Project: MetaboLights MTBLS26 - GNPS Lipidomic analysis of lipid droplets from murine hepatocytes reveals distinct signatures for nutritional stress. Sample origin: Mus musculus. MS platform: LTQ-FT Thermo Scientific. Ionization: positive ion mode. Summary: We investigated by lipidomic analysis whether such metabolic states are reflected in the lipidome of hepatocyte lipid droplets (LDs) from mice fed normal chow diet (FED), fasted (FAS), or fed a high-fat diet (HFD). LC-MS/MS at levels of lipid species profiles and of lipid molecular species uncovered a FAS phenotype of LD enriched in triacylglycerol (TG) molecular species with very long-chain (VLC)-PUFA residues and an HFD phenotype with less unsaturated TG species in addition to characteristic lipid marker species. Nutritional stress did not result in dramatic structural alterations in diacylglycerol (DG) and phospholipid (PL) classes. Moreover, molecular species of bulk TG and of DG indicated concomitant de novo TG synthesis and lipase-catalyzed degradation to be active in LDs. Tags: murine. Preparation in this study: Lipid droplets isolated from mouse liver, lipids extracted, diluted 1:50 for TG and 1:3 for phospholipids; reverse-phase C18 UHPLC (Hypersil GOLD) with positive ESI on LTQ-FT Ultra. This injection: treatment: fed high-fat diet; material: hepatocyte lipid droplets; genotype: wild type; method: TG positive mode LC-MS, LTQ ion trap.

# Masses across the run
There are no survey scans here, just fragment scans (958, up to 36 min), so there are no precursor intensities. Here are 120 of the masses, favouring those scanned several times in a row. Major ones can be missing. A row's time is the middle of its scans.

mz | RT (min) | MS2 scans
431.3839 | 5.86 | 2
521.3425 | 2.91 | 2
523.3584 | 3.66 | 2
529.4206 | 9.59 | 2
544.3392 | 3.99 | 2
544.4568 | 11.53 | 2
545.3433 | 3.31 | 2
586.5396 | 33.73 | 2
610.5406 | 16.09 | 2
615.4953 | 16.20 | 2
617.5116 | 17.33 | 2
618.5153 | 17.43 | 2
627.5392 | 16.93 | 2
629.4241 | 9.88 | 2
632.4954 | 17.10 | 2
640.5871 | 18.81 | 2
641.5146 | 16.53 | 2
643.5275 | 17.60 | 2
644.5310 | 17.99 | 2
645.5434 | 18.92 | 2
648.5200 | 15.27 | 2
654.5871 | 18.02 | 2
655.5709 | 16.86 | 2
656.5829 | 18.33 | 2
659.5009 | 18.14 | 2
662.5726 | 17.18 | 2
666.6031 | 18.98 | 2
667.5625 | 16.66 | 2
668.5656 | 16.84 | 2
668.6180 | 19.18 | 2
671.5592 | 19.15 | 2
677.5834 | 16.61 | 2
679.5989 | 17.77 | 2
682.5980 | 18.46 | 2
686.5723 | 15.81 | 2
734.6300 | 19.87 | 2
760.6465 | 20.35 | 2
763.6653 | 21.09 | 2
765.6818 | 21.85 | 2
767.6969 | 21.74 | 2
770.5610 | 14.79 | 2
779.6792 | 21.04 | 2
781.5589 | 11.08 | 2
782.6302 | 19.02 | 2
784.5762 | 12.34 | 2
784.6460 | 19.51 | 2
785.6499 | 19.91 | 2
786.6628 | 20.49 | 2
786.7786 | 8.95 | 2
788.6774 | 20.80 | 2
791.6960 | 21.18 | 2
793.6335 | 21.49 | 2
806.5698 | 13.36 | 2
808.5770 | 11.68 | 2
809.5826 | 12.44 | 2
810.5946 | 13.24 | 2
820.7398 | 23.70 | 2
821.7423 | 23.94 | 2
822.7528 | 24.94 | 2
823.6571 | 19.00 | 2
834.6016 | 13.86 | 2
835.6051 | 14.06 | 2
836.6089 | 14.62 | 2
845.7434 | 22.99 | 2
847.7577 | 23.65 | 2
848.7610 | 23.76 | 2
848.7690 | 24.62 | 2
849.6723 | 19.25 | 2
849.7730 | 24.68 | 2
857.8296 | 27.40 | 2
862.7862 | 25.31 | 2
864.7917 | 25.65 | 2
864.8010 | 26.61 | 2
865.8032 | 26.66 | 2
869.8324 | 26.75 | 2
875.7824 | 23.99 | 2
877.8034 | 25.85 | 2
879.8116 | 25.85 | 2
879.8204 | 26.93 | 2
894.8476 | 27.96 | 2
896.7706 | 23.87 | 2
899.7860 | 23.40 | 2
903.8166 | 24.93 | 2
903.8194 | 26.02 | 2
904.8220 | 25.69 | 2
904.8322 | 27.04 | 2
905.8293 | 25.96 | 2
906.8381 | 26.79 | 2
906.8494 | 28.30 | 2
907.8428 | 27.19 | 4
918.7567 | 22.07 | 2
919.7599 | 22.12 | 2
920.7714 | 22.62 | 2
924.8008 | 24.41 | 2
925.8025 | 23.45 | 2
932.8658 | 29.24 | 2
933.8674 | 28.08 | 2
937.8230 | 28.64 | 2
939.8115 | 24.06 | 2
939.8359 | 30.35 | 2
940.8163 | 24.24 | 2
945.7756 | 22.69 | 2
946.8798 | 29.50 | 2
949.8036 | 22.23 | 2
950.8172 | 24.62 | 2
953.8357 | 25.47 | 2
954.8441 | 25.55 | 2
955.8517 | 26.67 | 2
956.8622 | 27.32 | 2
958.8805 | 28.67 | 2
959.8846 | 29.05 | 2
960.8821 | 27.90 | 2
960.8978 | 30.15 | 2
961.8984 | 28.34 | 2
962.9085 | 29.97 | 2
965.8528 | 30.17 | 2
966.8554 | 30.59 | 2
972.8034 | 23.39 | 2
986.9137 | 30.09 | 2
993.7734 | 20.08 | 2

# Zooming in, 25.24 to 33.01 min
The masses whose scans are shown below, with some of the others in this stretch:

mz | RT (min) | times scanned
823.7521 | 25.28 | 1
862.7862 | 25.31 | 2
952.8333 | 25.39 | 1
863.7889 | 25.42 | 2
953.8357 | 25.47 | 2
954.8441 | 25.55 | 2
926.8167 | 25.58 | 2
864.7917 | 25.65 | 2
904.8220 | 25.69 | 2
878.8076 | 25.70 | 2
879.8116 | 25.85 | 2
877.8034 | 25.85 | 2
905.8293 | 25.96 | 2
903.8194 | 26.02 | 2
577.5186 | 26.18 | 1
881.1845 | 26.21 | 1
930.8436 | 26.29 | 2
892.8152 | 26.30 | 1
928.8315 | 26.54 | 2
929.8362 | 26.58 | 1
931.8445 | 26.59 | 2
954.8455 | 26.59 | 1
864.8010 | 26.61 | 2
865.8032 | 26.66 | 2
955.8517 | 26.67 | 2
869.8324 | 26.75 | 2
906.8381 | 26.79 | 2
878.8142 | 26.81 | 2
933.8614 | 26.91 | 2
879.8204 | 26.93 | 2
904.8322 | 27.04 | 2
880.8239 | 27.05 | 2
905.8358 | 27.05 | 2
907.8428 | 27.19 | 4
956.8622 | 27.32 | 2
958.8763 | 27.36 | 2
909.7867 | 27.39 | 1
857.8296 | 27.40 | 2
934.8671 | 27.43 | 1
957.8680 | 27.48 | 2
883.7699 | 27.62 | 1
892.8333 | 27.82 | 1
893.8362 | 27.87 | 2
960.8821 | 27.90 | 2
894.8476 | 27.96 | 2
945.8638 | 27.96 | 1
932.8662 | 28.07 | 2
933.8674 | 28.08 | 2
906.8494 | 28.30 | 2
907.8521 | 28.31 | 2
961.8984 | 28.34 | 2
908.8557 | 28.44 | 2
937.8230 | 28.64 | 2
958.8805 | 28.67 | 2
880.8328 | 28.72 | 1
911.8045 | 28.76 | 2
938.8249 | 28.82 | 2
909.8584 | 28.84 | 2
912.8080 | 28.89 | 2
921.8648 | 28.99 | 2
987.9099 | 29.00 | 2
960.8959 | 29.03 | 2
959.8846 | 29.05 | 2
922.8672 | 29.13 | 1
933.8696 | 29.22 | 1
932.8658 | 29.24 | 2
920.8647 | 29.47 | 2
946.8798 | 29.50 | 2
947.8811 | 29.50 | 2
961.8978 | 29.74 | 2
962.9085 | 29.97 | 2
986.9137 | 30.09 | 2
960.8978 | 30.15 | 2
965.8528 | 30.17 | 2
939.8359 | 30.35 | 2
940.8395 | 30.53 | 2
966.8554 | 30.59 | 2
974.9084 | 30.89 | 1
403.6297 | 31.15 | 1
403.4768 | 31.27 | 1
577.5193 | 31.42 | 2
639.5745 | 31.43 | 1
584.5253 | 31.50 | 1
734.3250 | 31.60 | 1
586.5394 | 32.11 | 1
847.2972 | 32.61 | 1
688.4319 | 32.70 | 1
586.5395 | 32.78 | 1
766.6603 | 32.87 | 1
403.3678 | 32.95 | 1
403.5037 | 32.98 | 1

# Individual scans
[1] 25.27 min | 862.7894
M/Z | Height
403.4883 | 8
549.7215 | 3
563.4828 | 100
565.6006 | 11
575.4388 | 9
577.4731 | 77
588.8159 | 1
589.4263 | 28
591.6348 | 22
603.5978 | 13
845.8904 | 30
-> Tentative composition C54H104NO6+. A better scan would help confirm this. Much of the strong signal is not assigned to this ion.

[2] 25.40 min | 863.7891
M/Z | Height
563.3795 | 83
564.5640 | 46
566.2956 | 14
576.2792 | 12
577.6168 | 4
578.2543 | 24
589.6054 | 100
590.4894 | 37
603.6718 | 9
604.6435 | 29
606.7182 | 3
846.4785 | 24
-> Tentative composition C54H104NO6+. What was isolated is the M+1 isotope of that ion.

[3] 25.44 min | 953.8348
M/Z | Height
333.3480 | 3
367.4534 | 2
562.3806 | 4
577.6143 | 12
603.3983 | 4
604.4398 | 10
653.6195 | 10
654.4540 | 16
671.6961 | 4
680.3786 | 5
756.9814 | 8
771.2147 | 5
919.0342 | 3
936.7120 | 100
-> Tentative composition C61H110NO6+. What was isolated is the M+1 isotope of that ion.

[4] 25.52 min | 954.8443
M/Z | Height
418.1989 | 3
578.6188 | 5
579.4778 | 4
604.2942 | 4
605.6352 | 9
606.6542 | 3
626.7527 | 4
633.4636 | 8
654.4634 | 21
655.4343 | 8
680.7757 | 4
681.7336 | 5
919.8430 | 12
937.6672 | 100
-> Tentative composition C61H110NO6+. What was isolated is the M+2 isotope of that ion.

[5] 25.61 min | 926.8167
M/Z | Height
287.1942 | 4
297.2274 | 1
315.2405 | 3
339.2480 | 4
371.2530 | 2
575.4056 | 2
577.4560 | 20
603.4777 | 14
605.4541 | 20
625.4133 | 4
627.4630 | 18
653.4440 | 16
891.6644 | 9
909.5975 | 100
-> Tentative composition C59H108NO6+. A better scan would help confirm this. Much of the strong signal is not assigned to this ion.

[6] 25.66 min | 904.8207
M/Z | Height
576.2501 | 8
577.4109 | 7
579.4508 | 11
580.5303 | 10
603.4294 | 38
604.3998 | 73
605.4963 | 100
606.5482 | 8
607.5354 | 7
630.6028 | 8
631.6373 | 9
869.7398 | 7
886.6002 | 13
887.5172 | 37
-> Tentative composition C57H108NO6+. What was isolated is the M+2 isotope of that ion.

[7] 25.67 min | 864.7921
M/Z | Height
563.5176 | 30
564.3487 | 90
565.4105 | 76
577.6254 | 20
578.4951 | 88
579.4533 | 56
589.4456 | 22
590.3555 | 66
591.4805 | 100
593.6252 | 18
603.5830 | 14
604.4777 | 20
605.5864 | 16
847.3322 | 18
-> Tentative composition C54H104NO6+. What was isolated is the M+2 isotope of that ion.

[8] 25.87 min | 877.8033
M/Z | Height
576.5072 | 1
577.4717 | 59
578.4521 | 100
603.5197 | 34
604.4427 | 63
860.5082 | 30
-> Tentative composition C55H106NO6+. What was isolated is the M+1 isotope of that ion.

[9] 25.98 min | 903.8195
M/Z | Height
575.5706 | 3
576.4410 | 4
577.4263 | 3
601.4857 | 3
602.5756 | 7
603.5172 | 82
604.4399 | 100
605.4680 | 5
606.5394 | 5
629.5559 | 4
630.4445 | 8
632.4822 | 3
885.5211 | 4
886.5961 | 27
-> Tentative composition C57H108NO6+. What was isolated is the M+1 isotope of that ion.

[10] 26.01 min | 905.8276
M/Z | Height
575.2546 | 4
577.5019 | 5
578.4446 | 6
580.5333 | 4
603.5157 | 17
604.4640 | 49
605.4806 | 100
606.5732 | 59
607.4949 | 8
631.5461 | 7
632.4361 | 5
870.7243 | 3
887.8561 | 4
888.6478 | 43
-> Tentative composition C57H110NO6+. What was isolated is the M+1 isotope of that ion.

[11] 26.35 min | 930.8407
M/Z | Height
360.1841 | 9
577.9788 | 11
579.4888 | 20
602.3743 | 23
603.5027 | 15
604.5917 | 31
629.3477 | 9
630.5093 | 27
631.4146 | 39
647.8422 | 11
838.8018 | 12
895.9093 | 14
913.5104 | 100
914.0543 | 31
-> Tentative composition C59H112NO6+. A better scan would help confirm this. Much of the strong signal is not assigned to this ion.

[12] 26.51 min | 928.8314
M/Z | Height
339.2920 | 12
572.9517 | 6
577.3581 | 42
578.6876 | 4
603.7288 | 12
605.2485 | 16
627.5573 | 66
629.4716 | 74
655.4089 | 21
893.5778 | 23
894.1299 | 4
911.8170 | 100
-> Tentative composition C59H110NO6+.

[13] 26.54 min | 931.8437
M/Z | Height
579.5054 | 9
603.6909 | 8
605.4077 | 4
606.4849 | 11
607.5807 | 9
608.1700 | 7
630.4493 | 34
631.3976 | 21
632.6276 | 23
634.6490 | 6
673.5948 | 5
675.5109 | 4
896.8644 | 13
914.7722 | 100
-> Tentative composition C58H111N2O6+. Another ion of the same compound would help confirm this. Much of the strong signal is not assigned to this ion.

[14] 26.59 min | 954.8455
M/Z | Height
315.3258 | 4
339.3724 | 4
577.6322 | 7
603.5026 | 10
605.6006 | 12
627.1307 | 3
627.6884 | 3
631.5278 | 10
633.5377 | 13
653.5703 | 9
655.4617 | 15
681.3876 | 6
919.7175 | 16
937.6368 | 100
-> Tentative composition C61H112NO6+. A better scan would help confirm this. Much of the strong signal is not assigned to this ion.

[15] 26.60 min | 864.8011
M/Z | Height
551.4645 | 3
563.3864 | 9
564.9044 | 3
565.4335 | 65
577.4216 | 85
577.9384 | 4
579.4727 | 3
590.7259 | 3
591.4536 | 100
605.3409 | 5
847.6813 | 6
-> Tentative composition C54H106NO6+. A better scan would help confirm this. Much of the strong signal is not assigned to this ion.

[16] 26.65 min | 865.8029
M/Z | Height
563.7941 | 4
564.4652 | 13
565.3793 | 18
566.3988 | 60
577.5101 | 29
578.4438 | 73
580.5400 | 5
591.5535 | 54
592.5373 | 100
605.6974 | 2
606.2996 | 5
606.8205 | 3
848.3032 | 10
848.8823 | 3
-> Tentative composition C53H105N2O6+. Another ion of the same compound would help confirm this.

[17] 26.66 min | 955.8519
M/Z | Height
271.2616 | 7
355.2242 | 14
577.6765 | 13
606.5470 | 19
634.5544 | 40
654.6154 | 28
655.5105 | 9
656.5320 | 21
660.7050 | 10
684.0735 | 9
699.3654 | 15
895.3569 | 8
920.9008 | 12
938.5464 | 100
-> Tentative composition C61H112NO6+. What was isolated is the M+1 isotope of that ion.

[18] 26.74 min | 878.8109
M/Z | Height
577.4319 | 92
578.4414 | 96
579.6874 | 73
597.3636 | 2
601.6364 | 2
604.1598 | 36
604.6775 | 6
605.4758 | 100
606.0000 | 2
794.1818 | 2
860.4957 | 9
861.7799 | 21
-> Neutral losses: NH3 to 861.7799. Tentative composition C55H108NO6+. A better scan would help confirm this. Much of the strong signal is not assigned to this ion.

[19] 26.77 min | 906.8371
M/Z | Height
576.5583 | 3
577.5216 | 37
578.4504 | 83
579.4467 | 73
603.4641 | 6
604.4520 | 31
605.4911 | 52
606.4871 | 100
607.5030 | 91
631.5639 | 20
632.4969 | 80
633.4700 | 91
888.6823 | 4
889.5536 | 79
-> Tentative composition C57H110NO6+. What was isolated is the M+2 isotope of that ion.

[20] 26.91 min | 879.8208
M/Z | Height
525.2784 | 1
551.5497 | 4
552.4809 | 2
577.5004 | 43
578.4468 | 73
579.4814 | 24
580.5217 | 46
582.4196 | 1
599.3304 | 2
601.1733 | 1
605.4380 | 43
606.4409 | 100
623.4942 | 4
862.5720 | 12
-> Tentative composition C55H108NO6+. What was isolated is the M+1 isotope of that ion.

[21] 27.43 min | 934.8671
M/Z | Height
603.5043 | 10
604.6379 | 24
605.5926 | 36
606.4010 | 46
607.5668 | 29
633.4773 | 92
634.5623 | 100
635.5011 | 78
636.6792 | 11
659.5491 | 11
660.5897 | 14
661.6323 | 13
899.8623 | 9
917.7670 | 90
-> Tentative composition C59H114NO6+. What was isolated is the M+2 isotope of that ion.

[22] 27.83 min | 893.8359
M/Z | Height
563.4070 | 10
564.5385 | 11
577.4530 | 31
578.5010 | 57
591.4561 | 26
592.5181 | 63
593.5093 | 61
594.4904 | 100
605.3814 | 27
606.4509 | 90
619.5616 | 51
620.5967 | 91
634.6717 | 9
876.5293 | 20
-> Composition C56H110NO6+; not identified further. What was isolated is the M+1 isotope of that ion.

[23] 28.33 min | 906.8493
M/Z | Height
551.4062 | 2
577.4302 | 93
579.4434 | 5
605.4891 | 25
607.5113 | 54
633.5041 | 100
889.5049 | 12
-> Tentative composition C57H112NO6+. A better scan would help confirm this. Much of the strong signal is not assigned to this ion.

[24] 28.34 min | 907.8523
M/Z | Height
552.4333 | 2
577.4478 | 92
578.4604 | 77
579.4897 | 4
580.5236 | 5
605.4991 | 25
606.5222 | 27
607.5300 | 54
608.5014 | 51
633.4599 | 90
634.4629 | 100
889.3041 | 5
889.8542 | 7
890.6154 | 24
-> Tentative composition C57H112NO6+. What was isolated is the M+1 isotope of that ion.

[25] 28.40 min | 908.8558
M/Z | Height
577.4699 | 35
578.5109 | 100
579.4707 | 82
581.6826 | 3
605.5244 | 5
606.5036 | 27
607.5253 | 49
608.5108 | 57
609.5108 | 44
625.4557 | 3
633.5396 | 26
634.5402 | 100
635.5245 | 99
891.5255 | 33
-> Tentative composition C57H112NO6+. What was isolated is the M+2 isotope of that ion.

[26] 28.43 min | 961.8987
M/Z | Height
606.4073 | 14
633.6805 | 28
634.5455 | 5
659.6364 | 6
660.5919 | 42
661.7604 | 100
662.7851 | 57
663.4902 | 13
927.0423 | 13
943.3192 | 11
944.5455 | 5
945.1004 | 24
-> Tentative composition C61H118NO6+. What was isolated is the M+1 isotope of that ion.

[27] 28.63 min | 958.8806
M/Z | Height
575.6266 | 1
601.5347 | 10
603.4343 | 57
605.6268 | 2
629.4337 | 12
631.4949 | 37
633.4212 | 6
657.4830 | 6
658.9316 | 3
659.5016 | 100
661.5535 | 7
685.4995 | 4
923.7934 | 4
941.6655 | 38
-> Tentative composition C61H116NO6+. Much of the strong signal is not assigned to this ion.

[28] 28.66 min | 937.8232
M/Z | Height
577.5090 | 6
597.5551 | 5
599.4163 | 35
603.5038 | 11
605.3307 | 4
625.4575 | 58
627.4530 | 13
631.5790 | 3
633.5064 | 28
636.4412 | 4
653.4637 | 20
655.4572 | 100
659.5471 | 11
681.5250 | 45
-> Tentative composition C61H109O6+. A better scan would help confirm this. Much of the strong signal is not assigned to this ion.

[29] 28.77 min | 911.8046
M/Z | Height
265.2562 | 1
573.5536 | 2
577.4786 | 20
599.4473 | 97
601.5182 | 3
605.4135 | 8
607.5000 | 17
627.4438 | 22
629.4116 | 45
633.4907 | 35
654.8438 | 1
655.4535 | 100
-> Tentative composition C59H107O6+. Another ion of the same compound would help confirm this. Much of the strong signal is not assigned to this ion.

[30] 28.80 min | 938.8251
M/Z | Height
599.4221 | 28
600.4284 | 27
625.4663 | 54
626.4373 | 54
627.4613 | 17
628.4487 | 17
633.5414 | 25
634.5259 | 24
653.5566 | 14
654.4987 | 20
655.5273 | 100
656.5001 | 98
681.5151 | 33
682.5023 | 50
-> Tentative composition C60H108NO6+.

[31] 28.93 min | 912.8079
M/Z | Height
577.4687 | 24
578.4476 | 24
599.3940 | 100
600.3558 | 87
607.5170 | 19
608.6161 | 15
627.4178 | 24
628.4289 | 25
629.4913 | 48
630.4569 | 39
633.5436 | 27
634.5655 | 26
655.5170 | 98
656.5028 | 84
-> Tentative composition C59H107O6+. What was isolated is the M+1 isotope of that ion.

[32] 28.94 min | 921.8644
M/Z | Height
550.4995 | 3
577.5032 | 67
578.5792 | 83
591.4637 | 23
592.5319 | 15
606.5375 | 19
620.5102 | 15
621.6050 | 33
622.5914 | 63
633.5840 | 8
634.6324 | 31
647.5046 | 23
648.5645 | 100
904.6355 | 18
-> Tentative composition C58H114NO6+. What was isolated is the M+1 isotope of that ion.

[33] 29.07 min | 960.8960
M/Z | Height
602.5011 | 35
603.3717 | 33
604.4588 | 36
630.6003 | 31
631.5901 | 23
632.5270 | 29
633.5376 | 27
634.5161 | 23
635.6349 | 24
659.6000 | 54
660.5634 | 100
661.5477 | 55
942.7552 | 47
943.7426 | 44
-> Tentative composition C61H118NO6+.

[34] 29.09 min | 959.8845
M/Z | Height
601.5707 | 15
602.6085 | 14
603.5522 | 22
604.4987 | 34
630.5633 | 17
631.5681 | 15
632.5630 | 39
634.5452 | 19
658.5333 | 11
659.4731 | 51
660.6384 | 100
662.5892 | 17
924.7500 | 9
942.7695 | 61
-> Tentative composition C61H116NO6+. What was isolated is the M+1 isotope of that ion.

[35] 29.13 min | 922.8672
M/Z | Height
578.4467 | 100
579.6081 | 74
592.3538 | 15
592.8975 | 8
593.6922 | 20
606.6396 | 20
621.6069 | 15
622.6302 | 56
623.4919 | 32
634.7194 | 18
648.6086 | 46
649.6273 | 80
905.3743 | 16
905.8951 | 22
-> Tentative composition C58H114NO6+. What was isolated is the M+2 isotope of that ion.

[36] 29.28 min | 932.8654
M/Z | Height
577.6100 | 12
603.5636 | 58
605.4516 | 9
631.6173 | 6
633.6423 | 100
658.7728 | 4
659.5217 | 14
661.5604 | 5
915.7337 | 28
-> Tentative composition C59H114NO6+.

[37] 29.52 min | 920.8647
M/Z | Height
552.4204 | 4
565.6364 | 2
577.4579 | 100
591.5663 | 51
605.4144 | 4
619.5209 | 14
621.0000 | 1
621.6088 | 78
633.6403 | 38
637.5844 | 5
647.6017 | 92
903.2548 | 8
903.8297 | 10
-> Composition C58H114NO6+; not identified further.

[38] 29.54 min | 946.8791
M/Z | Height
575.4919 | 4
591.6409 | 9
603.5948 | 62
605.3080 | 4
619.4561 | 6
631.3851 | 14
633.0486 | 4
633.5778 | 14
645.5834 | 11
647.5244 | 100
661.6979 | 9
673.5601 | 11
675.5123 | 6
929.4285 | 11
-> Fragment formulas: 645.5834 C42H77O4+, 633.5778 C41H77O4+, 591.6409 C41H83O+. Tentative composition C60H116NO6+. Much of the strong signal is not assigned to this ion.

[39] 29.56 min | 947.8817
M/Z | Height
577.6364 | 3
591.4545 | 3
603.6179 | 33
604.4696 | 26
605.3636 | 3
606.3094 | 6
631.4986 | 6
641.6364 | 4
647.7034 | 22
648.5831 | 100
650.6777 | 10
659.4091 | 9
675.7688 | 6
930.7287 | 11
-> Tentative composition C60H116NO6+. What was isolated is the M+1 isotope of that ion.

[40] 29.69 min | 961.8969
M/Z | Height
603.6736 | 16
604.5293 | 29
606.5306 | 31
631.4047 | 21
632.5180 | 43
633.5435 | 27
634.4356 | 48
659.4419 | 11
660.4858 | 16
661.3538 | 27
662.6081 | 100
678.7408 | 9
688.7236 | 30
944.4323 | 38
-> Tentative composition C61H118NO6+. What was isolated is the M+1 isotope of that ion.

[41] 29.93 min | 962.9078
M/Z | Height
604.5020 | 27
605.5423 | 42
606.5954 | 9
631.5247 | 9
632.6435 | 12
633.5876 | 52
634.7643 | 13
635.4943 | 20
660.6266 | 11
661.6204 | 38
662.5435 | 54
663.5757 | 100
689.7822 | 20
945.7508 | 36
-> Peaks explained: 660.6266 C43H82NO3+, 633.5876 C41H77O4+. Composition C61H120NO6+; not identified further. Class: Glycerolipids.

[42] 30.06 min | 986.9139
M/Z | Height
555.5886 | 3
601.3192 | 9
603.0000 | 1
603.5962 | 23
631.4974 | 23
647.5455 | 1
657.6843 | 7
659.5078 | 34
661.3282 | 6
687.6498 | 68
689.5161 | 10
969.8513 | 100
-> Tentative composition C63H120NO6+. Much of the strong signal is not assigned to this ion.

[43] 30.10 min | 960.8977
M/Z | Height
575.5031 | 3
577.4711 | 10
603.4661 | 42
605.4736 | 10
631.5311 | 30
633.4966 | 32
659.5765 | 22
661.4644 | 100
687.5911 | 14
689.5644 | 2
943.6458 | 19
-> Tentative composition C61H118NO6+. Much of the strong signal is not assigned to this ion.

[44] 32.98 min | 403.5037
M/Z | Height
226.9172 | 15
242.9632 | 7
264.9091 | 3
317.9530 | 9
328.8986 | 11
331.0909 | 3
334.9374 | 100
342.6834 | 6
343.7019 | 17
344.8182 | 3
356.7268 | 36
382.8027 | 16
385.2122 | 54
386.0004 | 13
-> Reads as inorganic or metal-containing ion.

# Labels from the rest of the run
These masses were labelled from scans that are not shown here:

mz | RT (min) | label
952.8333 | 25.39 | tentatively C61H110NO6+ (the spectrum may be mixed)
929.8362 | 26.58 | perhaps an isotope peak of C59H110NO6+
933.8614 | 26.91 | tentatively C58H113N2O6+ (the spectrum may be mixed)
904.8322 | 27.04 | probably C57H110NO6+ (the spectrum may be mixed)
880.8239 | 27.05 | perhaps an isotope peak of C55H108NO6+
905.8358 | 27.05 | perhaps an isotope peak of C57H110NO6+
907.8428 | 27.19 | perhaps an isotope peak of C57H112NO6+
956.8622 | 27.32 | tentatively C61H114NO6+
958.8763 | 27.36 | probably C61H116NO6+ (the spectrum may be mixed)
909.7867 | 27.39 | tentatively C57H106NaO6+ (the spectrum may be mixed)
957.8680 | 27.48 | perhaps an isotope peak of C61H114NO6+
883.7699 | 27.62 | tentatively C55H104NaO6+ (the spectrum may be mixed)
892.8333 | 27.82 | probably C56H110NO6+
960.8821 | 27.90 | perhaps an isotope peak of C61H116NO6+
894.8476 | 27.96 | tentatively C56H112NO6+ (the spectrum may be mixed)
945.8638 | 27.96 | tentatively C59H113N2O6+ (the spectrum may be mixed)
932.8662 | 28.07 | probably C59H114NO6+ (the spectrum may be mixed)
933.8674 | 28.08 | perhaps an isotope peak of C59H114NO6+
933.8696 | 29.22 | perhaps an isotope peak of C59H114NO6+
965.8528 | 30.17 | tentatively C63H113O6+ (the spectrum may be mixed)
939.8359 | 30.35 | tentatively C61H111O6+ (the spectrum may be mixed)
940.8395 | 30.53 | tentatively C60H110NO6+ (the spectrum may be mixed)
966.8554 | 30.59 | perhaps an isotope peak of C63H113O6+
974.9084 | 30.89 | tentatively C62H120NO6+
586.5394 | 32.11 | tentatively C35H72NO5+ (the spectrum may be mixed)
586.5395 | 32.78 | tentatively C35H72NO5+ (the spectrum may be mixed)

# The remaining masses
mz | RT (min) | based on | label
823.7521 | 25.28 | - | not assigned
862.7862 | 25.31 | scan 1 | tentatively C54H104NO6+ (the spectrum may be mixed)
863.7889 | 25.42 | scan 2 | perhaps an isotope peak of C54H104NO6+
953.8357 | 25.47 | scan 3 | perhaps an isotope peak of C61H110NO6+
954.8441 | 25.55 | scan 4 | perhaps an isotope peak of C61H110NO6+
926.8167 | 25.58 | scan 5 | tentatively C59H108NO6+ (the spectrum may be mixed)
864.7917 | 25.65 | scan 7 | perhaps an isotope peak of C54H104NO6+
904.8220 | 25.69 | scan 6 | perhaps an isotope peak of C57H108NO6+
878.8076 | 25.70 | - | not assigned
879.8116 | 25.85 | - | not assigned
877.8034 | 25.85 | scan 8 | perhaps an isotope peak of C55H106NO6+
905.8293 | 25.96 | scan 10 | perhaps an isotope peak of C57H110NO6+
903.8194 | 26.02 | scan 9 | perhaps an isotope peak of C57H108NO6+
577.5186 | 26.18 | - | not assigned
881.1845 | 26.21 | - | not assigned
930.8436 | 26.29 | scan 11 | tentatively C59H112NO6+ (the spectrum may be mixed)
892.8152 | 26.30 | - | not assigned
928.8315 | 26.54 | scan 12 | tentatively C59H110NO6+
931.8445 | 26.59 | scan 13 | tentatively C58H111N2O6+ (the spectrum may be mixed)
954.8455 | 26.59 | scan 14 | tentatively C61H112NO6+ (the spectrum may be mixed)
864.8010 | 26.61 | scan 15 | tentatively C54H106NO6+ (the spectrum may be mixed)
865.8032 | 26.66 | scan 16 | tentatively C53H105N2O6+
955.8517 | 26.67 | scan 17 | perhaps an isotope peak of C61H112NO6+
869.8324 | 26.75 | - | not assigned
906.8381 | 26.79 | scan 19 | perhaps an isotope peak of C57H110NO6+
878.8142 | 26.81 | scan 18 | tentatively C55H108NO6+ (the spectrum may be mixed)
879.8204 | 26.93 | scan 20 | perhaps an isotope peak of C55H108NO6+
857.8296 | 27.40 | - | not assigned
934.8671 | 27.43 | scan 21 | perhaps an isotope peak of C59H114NO6+
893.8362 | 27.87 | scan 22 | perhaps an isotope peak of C56H110NO6+
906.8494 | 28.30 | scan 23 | tentatively C57H112NO6+ (the spectrum may be mixed)
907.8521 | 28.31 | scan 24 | perhaps an isotope peak of C57H112NO6+
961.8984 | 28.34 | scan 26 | perhaps an isotope peak of C61H118NO6+
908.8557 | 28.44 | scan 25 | perhaps an isotope peak of C57H112NO6+
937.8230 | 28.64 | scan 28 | tentatively C61H109O6+ (the spectrum may be mixed)
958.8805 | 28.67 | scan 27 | tentatively C61H116NO6+ (the spectrum may be mixed)
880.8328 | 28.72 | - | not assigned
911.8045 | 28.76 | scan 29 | tentatively C59H107O6+ (the spectrum may be mixed)
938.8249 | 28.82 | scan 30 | tentatively C60H108NO6+
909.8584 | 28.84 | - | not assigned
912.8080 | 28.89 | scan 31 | perhaps an isotope peak of C59H107O6+
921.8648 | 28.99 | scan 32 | perhaps an isotope peak of C58H114NO6+
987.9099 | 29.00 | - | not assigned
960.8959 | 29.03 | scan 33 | tentatively C61H118NO6+
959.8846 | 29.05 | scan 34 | perhaps an isotope peak of C61H116NO6+
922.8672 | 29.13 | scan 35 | perhaps an isotope peak of C58H114NO6+
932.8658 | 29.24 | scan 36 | tentatively C59H114NO6+
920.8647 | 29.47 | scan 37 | C58H114NO6+
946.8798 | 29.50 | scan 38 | tentatively C60H116NO6+ (the spectrum may be mixed)
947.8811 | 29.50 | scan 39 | perhaps an isotope peak of C60H116NO6+
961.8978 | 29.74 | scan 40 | perhaps an isotope peak of C61H118NO6+
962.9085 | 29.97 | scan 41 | C61H120NO6+
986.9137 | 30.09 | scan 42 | tentatively C63H120NO6+ (the spectrum may be mixed)
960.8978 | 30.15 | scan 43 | tentatively C61H118NO6+ (the spectrum may be mixed)
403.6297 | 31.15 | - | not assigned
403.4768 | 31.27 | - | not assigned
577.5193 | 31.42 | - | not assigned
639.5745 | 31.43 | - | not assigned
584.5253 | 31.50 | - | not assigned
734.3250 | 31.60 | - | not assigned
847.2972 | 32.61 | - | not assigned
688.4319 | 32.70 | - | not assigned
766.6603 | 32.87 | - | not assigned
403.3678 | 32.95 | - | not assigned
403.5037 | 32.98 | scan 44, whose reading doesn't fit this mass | not assigned